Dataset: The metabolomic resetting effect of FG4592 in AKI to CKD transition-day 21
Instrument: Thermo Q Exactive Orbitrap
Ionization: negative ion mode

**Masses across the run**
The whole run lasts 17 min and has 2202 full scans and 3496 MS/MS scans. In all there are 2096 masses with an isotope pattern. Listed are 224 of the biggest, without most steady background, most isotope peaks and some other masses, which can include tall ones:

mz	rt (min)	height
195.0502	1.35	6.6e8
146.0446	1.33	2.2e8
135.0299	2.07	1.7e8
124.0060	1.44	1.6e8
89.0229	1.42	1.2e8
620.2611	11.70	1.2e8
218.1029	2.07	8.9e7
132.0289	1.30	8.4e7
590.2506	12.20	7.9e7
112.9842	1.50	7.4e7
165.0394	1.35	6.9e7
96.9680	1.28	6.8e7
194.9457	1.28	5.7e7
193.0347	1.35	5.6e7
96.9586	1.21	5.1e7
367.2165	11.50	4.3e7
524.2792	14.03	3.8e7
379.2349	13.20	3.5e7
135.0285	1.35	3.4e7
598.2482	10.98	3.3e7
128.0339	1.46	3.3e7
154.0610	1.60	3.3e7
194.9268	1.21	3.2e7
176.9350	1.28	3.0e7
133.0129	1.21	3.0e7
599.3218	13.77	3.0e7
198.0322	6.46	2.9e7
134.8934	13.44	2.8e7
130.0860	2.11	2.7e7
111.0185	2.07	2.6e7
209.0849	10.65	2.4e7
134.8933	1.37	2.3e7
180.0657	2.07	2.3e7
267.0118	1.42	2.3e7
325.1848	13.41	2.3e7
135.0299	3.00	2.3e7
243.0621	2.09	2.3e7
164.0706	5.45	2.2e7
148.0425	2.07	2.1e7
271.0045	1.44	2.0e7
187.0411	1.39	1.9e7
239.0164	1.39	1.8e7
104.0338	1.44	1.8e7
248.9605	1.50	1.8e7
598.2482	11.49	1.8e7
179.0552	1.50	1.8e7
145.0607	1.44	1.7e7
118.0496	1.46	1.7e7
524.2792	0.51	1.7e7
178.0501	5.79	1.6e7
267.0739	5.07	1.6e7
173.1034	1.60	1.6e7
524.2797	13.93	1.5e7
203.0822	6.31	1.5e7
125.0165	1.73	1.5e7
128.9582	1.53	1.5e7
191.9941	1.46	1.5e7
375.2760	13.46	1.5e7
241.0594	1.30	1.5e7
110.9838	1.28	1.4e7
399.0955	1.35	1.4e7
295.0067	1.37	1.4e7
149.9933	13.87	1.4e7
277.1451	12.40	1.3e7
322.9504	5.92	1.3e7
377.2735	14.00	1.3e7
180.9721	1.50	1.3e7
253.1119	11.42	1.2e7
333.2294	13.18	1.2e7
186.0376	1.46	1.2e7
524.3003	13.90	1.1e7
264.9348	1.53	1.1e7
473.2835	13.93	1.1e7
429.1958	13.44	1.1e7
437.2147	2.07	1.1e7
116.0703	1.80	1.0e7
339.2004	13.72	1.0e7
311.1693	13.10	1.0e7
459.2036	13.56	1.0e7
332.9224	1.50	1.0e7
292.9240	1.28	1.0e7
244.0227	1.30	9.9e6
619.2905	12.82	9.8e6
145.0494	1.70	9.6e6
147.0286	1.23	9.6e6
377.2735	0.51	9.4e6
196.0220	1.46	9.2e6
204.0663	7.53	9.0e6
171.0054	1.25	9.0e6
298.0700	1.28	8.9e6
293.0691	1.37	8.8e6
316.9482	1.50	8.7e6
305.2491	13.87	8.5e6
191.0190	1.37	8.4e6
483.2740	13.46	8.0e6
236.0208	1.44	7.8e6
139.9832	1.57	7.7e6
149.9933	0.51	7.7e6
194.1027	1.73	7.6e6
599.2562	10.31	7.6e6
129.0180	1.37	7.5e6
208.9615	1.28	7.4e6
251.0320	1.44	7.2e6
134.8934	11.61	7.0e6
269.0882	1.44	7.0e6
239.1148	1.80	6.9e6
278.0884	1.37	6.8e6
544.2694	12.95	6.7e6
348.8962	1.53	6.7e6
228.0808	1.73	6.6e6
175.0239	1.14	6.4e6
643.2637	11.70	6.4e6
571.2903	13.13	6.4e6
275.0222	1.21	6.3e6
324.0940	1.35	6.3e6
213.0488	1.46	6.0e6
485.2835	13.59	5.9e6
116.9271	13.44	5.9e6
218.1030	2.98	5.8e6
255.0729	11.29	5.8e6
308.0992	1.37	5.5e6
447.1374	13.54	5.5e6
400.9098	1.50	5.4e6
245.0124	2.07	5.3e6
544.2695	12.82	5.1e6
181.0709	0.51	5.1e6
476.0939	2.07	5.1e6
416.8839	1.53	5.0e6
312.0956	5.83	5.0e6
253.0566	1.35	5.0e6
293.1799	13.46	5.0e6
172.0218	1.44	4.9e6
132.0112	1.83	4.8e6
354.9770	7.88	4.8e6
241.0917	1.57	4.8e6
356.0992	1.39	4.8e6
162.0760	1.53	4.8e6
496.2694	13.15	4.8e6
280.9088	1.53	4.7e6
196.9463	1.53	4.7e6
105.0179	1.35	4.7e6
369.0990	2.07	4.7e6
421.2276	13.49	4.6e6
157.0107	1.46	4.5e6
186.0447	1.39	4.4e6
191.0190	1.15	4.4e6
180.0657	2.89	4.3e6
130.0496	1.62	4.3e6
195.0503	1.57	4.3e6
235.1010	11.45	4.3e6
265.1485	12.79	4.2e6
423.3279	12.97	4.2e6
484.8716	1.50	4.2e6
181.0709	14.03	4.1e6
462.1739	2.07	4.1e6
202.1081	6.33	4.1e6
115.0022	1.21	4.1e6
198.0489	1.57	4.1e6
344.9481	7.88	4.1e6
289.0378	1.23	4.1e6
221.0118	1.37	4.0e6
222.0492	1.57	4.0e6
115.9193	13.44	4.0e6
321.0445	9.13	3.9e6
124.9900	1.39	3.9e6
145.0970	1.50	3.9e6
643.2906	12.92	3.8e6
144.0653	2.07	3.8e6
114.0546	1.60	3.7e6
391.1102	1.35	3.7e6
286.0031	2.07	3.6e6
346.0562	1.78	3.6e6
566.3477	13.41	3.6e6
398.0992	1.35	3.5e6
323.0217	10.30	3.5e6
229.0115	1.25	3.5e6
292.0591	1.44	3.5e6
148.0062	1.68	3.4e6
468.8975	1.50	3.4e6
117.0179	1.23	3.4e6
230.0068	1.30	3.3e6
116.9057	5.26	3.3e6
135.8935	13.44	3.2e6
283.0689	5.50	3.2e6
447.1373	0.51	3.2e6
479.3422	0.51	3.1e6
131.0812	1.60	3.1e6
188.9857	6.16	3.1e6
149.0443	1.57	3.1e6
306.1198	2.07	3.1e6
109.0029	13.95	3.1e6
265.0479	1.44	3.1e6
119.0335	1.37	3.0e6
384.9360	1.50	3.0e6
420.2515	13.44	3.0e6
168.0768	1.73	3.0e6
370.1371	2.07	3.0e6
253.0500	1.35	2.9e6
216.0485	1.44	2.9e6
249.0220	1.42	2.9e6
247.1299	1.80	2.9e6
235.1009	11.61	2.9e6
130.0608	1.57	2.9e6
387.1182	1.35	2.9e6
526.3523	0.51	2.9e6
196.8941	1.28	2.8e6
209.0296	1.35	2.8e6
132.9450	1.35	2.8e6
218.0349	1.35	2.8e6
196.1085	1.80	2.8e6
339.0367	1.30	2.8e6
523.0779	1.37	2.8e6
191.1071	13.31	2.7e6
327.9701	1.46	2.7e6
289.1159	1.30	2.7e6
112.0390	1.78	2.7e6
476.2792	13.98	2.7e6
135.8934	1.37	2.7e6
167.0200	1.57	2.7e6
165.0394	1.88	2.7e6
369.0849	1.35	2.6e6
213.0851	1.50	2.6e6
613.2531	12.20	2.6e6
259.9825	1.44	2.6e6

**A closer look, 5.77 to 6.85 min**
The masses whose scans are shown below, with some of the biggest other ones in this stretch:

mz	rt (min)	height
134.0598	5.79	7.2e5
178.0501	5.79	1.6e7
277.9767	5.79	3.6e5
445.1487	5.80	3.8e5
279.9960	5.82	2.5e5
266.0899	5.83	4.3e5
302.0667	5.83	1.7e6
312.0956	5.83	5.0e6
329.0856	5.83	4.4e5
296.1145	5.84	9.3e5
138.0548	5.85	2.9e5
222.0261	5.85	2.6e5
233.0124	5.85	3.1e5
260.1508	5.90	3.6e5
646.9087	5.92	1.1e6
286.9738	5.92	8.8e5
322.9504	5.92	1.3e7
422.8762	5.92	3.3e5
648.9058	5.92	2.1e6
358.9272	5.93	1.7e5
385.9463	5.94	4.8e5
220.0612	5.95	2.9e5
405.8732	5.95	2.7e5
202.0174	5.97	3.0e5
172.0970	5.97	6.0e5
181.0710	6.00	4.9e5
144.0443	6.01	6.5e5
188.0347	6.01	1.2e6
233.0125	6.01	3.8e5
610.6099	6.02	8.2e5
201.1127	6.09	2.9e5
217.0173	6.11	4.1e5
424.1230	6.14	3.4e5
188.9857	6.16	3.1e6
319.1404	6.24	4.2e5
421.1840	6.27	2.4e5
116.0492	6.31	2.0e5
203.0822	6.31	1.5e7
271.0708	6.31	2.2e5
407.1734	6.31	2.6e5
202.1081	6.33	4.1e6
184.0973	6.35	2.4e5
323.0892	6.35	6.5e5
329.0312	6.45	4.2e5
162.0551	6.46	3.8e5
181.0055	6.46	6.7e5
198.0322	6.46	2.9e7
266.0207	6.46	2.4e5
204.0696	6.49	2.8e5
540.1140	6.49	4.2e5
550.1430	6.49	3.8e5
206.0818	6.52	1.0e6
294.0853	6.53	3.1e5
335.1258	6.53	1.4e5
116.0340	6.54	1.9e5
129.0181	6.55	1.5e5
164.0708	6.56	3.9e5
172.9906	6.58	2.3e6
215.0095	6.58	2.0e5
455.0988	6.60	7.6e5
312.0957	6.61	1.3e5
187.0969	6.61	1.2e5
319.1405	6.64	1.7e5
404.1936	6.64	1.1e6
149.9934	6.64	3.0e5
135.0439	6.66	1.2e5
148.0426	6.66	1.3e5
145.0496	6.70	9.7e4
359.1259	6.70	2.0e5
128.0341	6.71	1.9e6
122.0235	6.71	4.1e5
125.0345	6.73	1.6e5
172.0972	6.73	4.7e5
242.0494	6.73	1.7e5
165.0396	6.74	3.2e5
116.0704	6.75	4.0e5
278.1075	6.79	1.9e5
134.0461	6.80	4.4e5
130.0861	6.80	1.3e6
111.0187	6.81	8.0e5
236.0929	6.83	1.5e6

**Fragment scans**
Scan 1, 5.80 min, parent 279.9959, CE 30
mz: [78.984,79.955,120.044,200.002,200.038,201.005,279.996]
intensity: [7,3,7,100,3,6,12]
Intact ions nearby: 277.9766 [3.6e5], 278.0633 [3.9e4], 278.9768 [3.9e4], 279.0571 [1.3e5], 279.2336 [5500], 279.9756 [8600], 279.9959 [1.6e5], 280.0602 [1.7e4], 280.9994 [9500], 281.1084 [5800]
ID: Likely formula C8H11NO6S2 ([M-H]-, ion C8H10NO6S2-).

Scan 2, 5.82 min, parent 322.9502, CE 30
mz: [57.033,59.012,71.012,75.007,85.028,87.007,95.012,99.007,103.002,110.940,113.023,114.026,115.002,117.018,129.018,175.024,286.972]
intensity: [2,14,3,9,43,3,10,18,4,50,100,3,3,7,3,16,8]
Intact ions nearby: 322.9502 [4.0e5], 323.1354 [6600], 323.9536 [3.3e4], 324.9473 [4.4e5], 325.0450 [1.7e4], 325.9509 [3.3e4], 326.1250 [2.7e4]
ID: [M-H]- of C8H11Cl3O7; a weak lead is Urochloralic acid, O=C(O)C1OC(OCC(Cl)(Cl)Cl)C(O)C(O)C1O or something close to it. Estimated probability 0.51.
Peak assignments:
- 59.012 = C2H3O2-
- 75.007 = C2H3O3-
- 85.028 = C4H5O2-
- 95.012 = C5H3O2-
- 99.007 = C4H3O3-
- 110.940 = C2HCl2O-
- 113.023 = C5H5O3-
- 117.018 = C4H5O4-
- 175.024 = C6H7O6-
- 286.972 = C8H9Cl2O7- loss of HCl
Possible structures for C8H11Cl3O7 [M-H]- (probability):
- Urochloralic acid, O=C(O)C1OC(OCC(Cl)(Cl)Cl)C(O)C(O)C1O, p=33%
- O=C(O)C1OC(OC(Cl)(Cl)CCl)C(O)C(O)C1O, p=12%
- O=C(O)C1OC(OC(Cl)C(Cl)Cl)C(O)C(O)C1O (in silico), p=5%
- something else, p=50%

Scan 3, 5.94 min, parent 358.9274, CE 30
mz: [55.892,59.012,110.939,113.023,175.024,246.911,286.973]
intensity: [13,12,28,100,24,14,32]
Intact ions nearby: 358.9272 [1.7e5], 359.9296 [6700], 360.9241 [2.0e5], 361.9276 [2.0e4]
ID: Elutes with scan 2, and the two masses fit one molecule, C8H11Cl3O7, as [M-H]- there and [M+Cl]- here. The ion is then C8H11Cl4O7-.
Peak assignments:
- 59.012 = C2H3O2-
- 110.939 = C2HCl2O-
- 113.023 = C5H5O3-
- 175.024 = C6H7O6-

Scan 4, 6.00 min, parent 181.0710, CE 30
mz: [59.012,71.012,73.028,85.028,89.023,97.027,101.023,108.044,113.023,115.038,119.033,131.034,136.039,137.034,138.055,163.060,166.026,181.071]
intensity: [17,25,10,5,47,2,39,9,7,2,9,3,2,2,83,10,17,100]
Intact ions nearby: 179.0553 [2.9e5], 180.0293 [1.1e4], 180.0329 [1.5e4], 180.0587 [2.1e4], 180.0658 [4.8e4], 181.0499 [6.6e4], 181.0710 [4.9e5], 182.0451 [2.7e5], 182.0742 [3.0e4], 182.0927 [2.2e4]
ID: Likely Mannitol, OCC(O)C(O)C(O)C(O)CO or a close isomer (C6H14O6, [M-H]-). Estimated probability 0.89. Class: Organooxygen compounds.
Peak assignments:
- 59.012 = C2H3O2-
- 71.012 = C3H3O2-
- 73.028 = C3H5O2-
- 85.028 = C4H5O2-
- 89.023 = C3H5O3- loss of C3H8O3
- 101.023 = C4H5O3-
- 113.023 = C5H5O3-
- 119.033 = C4H7O4- loss of C2H6O2
- 163.060 = C6H11O5- loss of H2O
- 181.071 = C6H13O6- (precursor)

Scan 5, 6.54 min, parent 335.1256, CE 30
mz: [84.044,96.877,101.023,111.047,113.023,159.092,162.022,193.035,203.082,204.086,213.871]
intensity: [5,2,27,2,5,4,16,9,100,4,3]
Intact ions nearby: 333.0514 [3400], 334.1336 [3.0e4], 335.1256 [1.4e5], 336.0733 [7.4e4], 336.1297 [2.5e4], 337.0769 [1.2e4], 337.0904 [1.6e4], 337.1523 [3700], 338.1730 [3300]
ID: Neutral losses: C5H8O4 to 203.082. Tentative formulas, best first: C16H19N2O6-, score 0.24. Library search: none.

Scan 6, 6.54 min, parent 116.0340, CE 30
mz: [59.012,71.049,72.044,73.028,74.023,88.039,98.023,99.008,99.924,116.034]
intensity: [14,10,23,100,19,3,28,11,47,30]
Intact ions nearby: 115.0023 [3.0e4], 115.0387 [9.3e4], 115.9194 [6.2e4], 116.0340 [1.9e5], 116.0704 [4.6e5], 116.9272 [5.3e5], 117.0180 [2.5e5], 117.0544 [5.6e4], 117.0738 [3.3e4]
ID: Neutral losses: HNCO to 73.028. Low-mass fragments fit 74.023 C2H4NO2-, 73.028 C3H5O2-, 72.044 C3H6NO-, 59.012 C2H3O2-. Possible markers: 74.023 (glycinate). Formula: undetermined. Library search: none. The spectrum may be mixed.

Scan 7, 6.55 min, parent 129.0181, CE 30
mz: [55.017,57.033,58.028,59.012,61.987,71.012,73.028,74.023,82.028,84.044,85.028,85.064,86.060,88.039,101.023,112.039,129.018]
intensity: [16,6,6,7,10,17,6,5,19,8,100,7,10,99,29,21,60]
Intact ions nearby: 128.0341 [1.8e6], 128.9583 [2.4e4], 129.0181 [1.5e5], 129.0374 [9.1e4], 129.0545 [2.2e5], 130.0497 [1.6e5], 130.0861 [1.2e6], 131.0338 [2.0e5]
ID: Ion formula probably C5H5O4-. Possibly formed in the source. Estimated probability 0.51. The spectrum may be mixed.
Peak assignments:
- 55.017 = C3H3O- loss of C2H2O3
- 57.033 = C3H5O- loss of C2O3
- 59.012 = C2H3O2- loss of C3H2O2
- 71.012 = C3H3O2- loss of C2H2O2
- 73.028 = C3H5O2- loss of C2O2
- 85.028 = C4H5O2- loss of CO2
- 101.023 = C4H5O3- loss of CO
- 129.018 = C5H5O4- (precursor)

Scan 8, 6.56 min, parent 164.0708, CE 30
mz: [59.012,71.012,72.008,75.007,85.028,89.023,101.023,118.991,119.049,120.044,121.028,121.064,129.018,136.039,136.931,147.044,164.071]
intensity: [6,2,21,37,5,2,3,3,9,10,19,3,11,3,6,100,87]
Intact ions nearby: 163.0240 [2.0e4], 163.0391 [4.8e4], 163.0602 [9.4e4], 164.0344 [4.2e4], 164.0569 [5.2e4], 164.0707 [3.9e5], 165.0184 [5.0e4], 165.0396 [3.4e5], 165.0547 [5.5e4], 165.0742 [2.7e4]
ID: Tentatively Phenylalanine, NC(Cc1ccccc1)C(=O)O (C9H11NO2, [M-H]-). Estimated probability 0.53. Class: Carboxylic acids and derivatives.
Peak assignments:
- 59.012 = C2H3O2-
- 72.008 = C2H2NO2- loss of C7H8
- 85.028 = C4H5O2- loss of C5H5N
- 119.049 = C8H7O- loss of CH3NO
- 120.044 = C7H6NO- loss of C2H4O
- 121.028 = C7H5O2- loss of C2H5N
- 147.044 = C9H7O2- loss of NH3
- 164.071 = C9H10NO2- (precursor)
Possible structures for C9H11NO2 [M-H]- (probability):
- Phenylalanine, NC(Cc1ccccc1)C(=O)O, p=53%
- something else, p=47%

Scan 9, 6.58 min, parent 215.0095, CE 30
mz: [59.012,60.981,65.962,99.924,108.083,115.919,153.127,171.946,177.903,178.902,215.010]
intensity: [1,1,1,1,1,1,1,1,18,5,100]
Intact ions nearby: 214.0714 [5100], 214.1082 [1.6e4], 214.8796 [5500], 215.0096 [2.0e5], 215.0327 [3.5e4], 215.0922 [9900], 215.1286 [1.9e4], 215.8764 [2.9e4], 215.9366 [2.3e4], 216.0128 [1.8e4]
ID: Reads as inorganic or metal-containing ion. Estimated probability 0.80.

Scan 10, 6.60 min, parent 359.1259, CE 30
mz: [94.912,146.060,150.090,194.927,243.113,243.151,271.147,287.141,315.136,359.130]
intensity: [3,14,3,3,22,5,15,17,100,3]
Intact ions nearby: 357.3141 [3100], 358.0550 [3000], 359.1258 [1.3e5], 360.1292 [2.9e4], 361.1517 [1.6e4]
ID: The ion is C18H19N2O6-. A better scan would help confirm this.

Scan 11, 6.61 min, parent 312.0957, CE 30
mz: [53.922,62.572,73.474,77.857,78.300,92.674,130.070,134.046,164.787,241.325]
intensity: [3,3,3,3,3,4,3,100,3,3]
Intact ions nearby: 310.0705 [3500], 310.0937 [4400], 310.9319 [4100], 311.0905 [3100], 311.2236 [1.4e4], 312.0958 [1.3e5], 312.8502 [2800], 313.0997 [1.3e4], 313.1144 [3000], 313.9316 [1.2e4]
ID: Ion formula probably C11H14N5O6-. Estimated probability 0.52.

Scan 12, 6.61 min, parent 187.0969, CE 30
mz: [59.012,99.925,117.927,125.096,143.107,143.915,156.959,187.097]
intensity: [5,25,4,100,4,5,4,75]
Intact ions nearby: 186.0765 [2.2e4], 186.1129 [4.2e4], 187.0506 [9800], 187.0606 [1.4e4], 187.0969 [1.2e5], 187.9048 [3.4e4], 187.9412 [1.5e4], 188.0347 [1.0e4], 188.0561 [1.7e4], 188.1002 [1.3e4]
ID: Tentatively Azelaic acid, O=C(O)CCCCCCCC(=O)O (C9H16O4, [M-H]-). Estimated probability 0.54.
Peak assignments:
- 59.012 = C2H3O2-
- 125.096 = C8H13O- loss of CH2O3
- 143.107 = C8H15O2- loss of CO2
- 187.097 = C9H15O4- (precursor)
Possible structures for C9H16O4 [M-H]- (probability):
- Azelaic acid, O=C(O)CCCCCCCC(=O)O, p=54%
- 3-ethylheptanedioic acid, CCC(CCCC(=O)O)CC(=O)O, p=6%
- 3,4-dimethylheptanedioic acid, CC(CCC(=O)O)C(C)CC(=O)O, p=5%
- something else, p=35%

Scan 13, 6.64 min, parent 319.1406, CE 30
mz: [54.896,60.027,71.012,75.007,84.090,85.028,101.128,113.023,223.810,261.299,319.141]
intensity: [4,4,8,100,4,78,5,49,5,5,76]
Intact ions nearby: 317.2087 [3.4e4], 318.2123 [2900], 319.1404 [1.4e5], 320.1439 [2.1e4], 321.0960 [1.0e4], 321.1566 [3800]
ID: Tentative formulas, best first: C14H23O8-, score 0.56; C15H19N4O4-, score 0.12. If right, neutral C14H24O8, [M-H]-. If C14H23O8-: assigned product ions: 113.023 C5H5O3-, 85.028 C4H5O2-, 75.007 C2H3O3-, 71.012 C3H3O2-. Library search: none.

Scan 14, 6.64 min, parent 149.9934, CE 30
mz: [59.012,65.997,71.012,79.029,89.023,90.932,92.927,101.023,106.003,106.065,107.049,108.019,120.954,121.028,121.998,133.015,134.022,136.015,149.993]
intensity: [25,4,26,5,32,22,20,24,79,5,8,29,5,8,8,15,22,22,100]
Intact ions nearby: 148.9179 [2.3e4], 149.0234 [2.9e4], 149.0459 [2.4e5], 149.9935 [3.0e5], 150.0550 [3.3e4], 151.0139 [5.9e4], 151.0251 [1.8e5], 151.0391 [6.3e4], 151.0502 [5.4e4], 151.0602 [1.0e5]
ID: Ion formula probably C5N3O3-. A better scan would help confirm this.

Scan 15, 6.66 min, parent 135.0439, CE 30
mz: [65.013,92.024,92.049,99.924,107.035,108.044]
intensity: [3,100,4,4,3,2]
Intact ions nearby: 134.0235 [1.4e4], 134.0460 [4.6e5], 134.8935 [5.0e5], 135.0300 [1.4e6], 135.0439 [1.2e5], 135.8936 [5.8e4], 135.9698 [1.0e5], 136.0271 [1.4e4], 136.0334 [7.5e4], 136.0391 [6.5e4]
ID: Likely formula C8H8O2 ([M-H]-, ion C8H7O2-). Estimated probability 0.87. The spectrum may be mixed.
Possible structures for C8H8O2 [M-H]- (probability):
- Phenylacetic acid, O=C(O)Cc1ccccc1, p=8%
- 4-Hydroxyacetophenone, CC(=O)c1ccc(O)cc1, p=7%
- 3-Hydroxyacetophenone, CC(=O)c1cccc(O)c1, p=6%
- CC(O)=C1C=CC=CC1=O, p=4%
- 4-Methylbenzoic acid, Cc1ccc(C(=O)O)cc1, p=3%
- something else, p=72%

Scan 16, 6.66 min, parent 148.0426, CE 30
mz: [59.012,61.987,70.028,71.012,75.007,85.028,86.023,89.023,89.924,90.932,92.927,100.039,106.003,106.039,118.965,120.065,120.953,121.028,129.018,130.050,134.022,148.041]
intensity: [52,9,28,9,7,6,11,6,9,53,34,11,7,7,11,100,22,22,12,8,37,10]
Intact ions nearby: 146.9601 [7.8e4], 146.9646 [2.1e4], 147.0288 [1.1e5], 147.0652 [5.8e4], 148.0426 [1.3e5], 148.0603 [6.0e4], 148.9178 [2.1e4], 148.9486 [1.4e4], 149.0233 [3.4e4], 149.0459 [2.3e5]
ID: Neutral losses: CH4S to 100.039. Low-mass fragments fit 86.023 C3H4NO2-, 71.012 C3H3O2-, 70.028 C3H4NO-, 59.012 C2H3O2-. Formula: undetermined. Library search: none.

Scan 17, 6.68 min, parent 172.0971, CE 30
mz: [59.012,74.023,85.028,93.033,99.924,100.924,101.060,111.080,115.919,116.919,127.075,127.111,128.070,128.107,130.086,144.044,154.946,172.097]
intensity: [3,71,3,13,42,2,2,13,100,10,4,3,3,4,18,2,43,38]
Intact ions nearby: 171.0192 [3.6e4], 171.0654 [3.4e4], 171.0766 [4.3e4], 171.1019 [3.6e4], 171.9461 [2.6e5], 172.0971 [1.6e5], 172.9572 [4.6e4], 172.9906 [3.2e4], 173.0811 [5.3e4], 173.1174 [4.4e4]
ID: Likely formula C8H15NO3 ([M-H]-, ion C8H14NO3-). The spectrum may be mixed.

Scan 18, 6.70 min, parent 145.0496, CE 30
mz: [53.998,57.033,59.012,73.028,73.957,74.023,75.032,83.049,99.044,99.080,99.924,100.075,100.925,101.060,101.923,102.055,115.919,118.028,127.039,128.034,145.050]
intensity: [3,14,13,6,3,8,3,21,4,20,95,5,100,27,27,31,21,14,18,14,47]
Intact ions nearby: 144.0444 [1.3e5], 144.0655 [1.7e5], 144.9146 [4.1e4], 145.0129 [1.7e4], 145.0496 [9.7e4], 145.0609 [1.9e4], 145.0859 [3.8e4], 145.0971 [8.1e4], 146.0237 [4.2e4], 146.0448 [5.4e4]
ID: Low-mass fragments fit 73.028 C3H5O2-, 59.012 C2H3O2-, 57.033 C3H5O-. Formula: undetermined. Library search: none. The spectrum may be mixed.

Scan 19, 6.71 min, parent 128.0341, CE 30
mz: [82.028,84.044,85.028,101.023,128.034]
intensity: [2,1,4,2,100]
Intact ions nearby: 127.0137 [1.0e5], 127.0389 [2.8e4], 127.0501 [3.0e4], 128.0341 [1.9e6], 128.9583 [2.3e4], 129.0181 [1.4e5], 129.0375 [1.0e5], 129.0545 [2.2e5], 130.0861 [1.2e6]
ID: Ion formula probably C5H6NO3-. A better scan would help confirm this. Estimated probability 0.89.
Peak assignments:
- 82.028 = C4H4NO- loss of CH2O2
- 84.044 = C4H6NO- loss of CO2
- 85.028 = C4H5O2- loss of HNCO
- 101.023 = C4H5O3- loss of HCN
- 128.034 = C5H6NO3- (precursor)

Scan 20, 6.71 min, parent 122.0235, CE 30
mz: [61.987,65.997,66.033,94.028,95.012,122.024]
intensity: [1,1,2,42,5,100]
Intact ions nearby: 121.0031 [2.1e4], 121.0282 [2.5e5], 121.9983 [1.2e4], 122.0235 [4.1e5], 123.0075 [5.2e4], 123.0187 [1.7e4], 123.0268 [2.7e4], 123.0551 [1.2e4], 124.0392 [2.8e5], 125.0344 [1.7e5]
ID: Likely formula C6H5NO2 ([M-H]-, ion C6H4NO2-). Estimated probability 0.89.
Peak assignments:
- 66.033 = C4H4N- loss of C2O2
- 94.028 = C5H4NO- loss of CO
- 95.012 = C5H3O2- loss of HCN
- 122.024 = C6H4NO2- (precursor)

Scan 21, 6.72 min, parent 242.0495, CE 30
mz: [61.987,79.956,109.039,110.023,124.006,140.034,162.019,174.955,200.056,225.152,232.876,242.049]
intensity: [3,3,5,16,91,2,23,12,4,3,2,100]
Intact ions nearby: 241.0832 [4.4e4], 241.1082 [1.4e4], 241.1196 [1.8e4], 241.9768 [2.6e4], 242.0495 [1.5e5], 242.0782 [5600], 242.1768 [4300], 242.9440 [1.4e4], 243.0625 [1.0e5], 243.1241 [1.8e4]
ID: Likely phenylacetyltaurine, O=C(Cc1ccccc1)NCCS(=O)(=O)O (C10H13NO4S, [M-H]-). Estimated probability 0.74. Class: Benzene and substituted derivatives.
Peak assignments:
- 110.023 = C5H4NO2-
- 124.006 = C2H6NO3S- taurine
- 242.049 = C10H12NO4S- (precursor)
Possible structures for C10H13NO4S [M-H]- (probability):
- phenylacetyltaurine, O=C(Cc1ccccc1)NCCS(=O)(=O)O, p=74%
- something else, p=26%

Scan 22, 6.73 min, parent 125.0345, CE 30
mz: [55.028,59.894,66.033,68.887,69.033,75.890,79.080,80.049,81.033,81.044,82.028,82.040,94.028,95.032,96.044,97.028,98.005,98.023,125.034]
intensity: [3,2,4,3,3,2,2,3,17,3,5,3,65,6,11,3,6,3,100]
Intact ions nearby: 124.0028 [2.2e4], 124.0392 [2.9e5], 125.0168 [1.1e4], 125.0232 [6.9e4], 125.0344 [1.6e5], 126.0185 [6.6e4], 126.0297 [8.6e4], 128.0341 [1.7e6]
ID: Likely formula C5H6N2O2 ([M-H]-, ion C5H5N2O2-).

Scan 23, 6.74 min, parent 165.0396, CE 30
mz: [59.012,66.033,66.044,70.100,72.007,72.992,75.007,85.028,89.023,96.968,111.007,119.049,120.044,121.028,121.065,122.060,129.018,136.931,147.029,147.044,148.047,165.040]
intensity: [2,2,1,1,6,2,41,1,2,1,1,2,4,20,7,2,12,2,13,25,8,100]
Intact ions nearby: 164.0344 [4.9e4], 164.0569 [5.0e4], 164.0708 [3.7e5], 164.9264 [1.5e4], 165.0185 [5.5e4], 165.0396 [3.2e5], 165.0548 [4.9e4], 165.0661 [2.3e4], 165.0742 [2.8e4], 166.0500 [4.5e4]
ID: The ion is C5H9O6-.

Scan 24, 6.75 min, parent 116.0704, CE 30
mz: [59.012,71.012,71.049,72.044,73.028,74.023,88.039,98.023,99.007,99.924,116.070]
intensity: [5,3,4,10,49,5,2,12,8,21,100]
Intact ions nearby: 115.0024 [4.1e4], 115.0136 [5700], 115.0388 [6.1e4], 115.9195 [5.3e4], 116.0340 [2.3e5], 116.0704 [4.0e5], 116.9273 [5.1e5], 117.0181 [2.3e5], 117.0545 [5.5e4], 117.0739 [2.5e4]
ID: Likely formula C5H11NO2 ([M-H]-, ion C5H10NO2-). Estimated probability 0.85.
Peak assignments:
- 59.012 = C2H3O2- loss of C3H7N
- 71.012 = C3H3O2- loss of C2H7N
- 71.049 = C4H7O- loss of CH3NO
- 72.044 = C3H6NO- loss of C2H4O
- 73.028 = C3H5O2- loss of C2H5N
- 74.023 = C2H4NO2- loss of C3H6
- 116.070 = C5H10NO2- (precursor)

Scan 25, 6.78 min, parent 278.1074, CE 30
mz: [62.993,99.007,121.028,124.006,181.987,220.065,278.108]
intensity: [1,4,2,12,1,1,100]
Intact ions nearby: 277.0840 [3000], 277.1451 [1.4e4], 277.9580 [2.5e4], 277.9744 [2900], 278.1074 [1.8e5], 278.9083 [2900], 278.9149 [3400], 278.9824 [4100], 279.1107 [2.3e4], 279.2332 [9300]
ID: Tentative formulas, best first: C11H20NO5S-, score 0.40. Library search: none.

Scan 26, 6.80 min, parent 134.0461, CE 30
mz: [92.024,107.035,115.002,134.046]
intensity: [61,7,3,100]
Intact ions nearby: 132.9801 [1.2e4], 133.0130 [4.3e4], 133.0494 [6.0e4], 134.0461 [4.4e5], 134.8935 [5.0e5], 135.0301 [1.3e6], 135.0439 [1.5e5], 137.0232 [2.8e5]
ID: The ion is C5H4N5-. A better scan would help confirm this. Estimated probability 0.96.
Peak assignments:
- 92.024 = C4H2N3- loss of CH2N2
- 107.035 = C4H3N4- loss of HCN
- 134.046 = C5H4N5- (precursor)

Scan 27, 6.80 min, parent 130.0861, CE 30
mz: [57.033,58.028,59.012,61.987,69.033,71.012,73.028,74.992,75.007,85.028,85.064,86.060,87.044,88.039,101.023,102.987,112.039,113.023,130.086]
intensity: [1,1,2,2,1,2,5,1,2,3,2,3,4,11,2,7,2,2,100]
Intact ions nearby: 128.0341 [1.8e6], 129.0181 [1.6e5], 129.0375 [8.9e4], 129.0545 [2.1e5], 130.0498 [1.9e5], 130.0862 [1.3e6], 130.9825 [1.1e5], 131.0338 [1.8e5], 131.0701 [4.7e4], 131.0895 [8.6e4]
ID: Ion formula probably C6H12NO2-. Estimated probability 0.89.
Peak assignments:
- 57.033 = C3H5O- loss of C3H7NO
- 58.028 = C2H4NO- loss of C4H8O
- 59.012 = C2H3O2- loss of C4H9N
- 69.033 = C4H5O- loss of C2H7NO
- 71.012 = C3H3O2- loss of C3H9N
- 73.028 = C3H5O2- loss of C3H7N
- 85.028 = C4H5O2- loss of C2H7N
- 85.064 = C5H9O- loss of CH3NO
- 86.060 = C4H8NO- loss of C2H4O
- 87.044 = C4H7O2- loss of C2H5N
- 88.039 = C3H6NO2- loss of C3H6
- 130.086 = C6H12NO2- (precursor)

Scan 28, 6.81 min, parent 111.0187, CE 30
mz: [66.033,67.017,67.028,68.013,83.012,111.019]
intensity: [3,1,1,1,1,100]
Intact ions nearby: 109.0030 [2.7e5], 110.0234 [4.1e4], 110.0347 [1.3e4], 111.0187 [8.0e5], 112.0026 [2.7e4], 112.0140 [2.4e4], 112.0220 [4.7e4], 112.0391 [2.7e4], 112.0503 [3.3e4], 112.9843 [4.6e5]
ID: Likely formula C4H4N2O2 ([M-H]-, ion C4H3N2O2-).

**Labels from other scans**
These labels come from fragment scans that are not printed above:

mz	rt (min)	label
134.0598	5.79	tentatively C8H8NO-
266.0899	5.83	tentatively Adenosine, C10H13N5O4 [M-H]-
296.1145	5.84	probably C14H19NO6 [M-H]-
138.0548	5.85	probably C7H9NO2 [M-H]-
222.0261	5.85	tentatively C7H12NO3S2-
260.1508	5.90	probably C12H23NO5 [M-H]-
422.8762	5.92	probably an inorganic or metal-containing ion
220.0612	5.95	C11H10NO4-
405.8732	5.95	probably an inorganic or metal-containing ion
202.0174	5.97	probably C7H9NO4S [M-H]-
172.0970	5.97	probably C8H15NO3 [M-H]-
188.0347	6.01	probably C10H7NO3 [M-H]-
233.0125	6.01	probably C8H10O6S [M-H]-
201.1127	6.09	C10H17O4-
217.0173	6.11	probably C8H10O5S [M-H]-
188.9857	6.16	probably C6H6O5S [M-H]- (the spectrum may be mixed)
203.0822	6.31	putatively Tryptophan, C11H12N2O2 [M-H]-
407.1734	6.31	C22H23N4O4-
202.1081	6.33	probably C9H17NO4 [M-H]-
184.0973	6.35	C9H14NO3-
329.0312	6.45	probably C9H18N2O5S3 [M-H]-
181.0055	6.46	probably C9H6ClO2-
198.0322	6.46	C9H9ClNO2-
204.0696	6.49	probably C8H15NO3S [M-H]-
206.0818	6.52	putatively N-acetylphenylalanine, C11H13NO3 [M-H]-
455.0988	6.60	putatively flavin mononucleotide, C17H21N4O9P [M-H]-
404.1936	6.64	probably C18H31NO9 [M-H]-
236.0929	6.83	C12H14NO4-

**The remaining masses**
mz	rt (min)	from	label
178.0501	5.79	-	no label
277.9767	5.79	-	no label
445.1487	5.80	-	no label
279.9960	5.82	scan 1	probably C8H11NO6S2 [M-H]-
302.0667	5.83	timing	probably [M+Cl]- of the molecule that gives 266.0899 (tentatively Adenosine)
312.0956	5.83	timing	probably [M+HCOO]- of the molecule that gives 266.0899 (tentatively Adenosine)
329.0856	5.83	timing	probably [M+NO3]- of the molecule that gives 266.0899 (tentatively Adenosine)
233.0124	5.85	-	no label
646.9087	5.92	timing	probably [2M-H]- of the molecule that gives 322.9504 (tentatively Urochloralic acid or an isomer)
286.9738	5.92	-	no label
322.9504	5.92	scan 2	tentatively Urochloralic acid or an isomer, C8H11Cl3O7 [M-H]-
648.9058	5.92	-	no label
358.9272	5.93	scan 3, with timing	probably [M+Cl]- of the molecule that gives 322.9504 (tentatively Urochloralic acid or an isomer)
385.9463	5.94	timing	probably [M+NO3]- of the molecule that gives 322.9504 (tentatively Urochloralic acid or an isomer)
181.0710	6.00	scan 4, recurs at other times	likely Mannitol or an isomer, C6H14O6 [M-H]- (perhaps background, or a peak's tail)
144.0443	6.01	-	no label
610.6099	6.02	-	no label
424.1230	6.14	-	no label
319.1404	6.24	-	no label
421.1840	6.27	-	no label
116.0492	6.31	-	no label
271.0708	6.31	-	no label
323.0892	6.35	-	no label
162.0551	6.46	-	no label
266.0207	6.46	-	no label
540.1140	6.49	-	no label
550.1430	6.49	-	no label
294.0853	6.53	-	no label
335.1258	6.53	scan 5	no label
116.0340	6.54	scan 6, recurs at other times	no label (perhaps background, or a peak's tail)
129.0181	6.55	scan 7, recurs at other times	tentatively C5H5O4- (the spectrum may be mixed) (perhaps background, or a peak's tail)
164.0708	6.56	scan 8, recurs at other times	tentatively Phenylalanine, C9H11NO2 [M-H]- (perhaps background, or a peak's tail)
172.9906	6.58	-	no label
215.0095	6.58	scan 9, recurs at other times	probably an inorganic or metal-containing ion (perhaps background, or a peak's tail)
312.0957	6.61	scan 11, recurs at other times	tentatively C11H14N5O6- (perhaps background, or a peak's tail)
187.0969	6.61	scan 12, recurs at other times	tentatively Azelaic acid, C9H16O4 [M-H]- (perhaps background, or a peak's tail)
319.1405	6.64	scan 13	no label
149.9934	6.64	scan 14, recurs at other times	tentatively C5N3O3- (perhaps background, or a peak's tail)
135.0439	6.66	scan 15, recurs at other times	probably C8H8O2 [M-H]- (the spectrum may be mixed) (perhaps background, or a peak's tail)
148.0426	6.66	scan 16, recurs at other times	no label (perhaps background, or a peak's tail)
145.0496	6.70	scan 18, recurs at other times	no label (perhaps background, or a peak's tail)
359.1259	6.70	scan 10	probably C18H19N2O6-
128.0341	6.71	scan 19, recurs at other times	tentatively C5H6NO3- (perhaps background, or a peak's tail)
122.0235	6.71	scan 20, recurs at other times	probably C6H5NO2 [M-H]- (perhaps background, or a peak's tail)
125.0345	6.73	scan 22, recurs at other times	probably C5H6N2O2 [M-H]- (perhaps background, or a peak's tail)
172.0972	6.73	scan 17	probably C8H15NO3 [M-H]- (the spectrum may be mixed)
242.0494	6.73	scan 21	likely phenylacetyltaurine, C10H13NO4S [M-H]-
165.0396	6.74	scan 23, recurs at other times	probably C5H9O6- (perhaps background, or a peak's tail)
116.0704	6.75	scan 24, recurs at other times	probably C5H11NO2 [M-H]- (perhaps background, or a peak's tail)
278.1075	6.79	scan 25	no label
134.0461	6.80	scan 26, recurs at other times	probably C5H4N5- (perhaps background, or a peak's tail)
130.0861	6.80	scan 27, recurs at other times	tentatively C6H12NO2- (perhaps background, or a peak's tail)
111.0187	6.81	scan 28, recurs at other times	probably C4H4N2O2 [M-H]- (perhaps background, or a peak's tail)

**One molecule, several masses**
- At 5.83 min, 4 masses probably come from one molecule, tentatively Adenosine (C10H13N5O4): 266.0899 [M-H]-, 312.0956 [M+HCOO]-, 302.0667 [M+Cl]- and 329.0856 [M+NO3]-.
- At 5.92 min, 4 masses probably come from one molecule, tentatively Urochloralic acid or an isomer (C8H11Cl3O7): 322.9504 [M-H]-, 358.9272 [M+Cl]-, 385.9463 [M+NO3]- and 646.9087 [2M-H]-.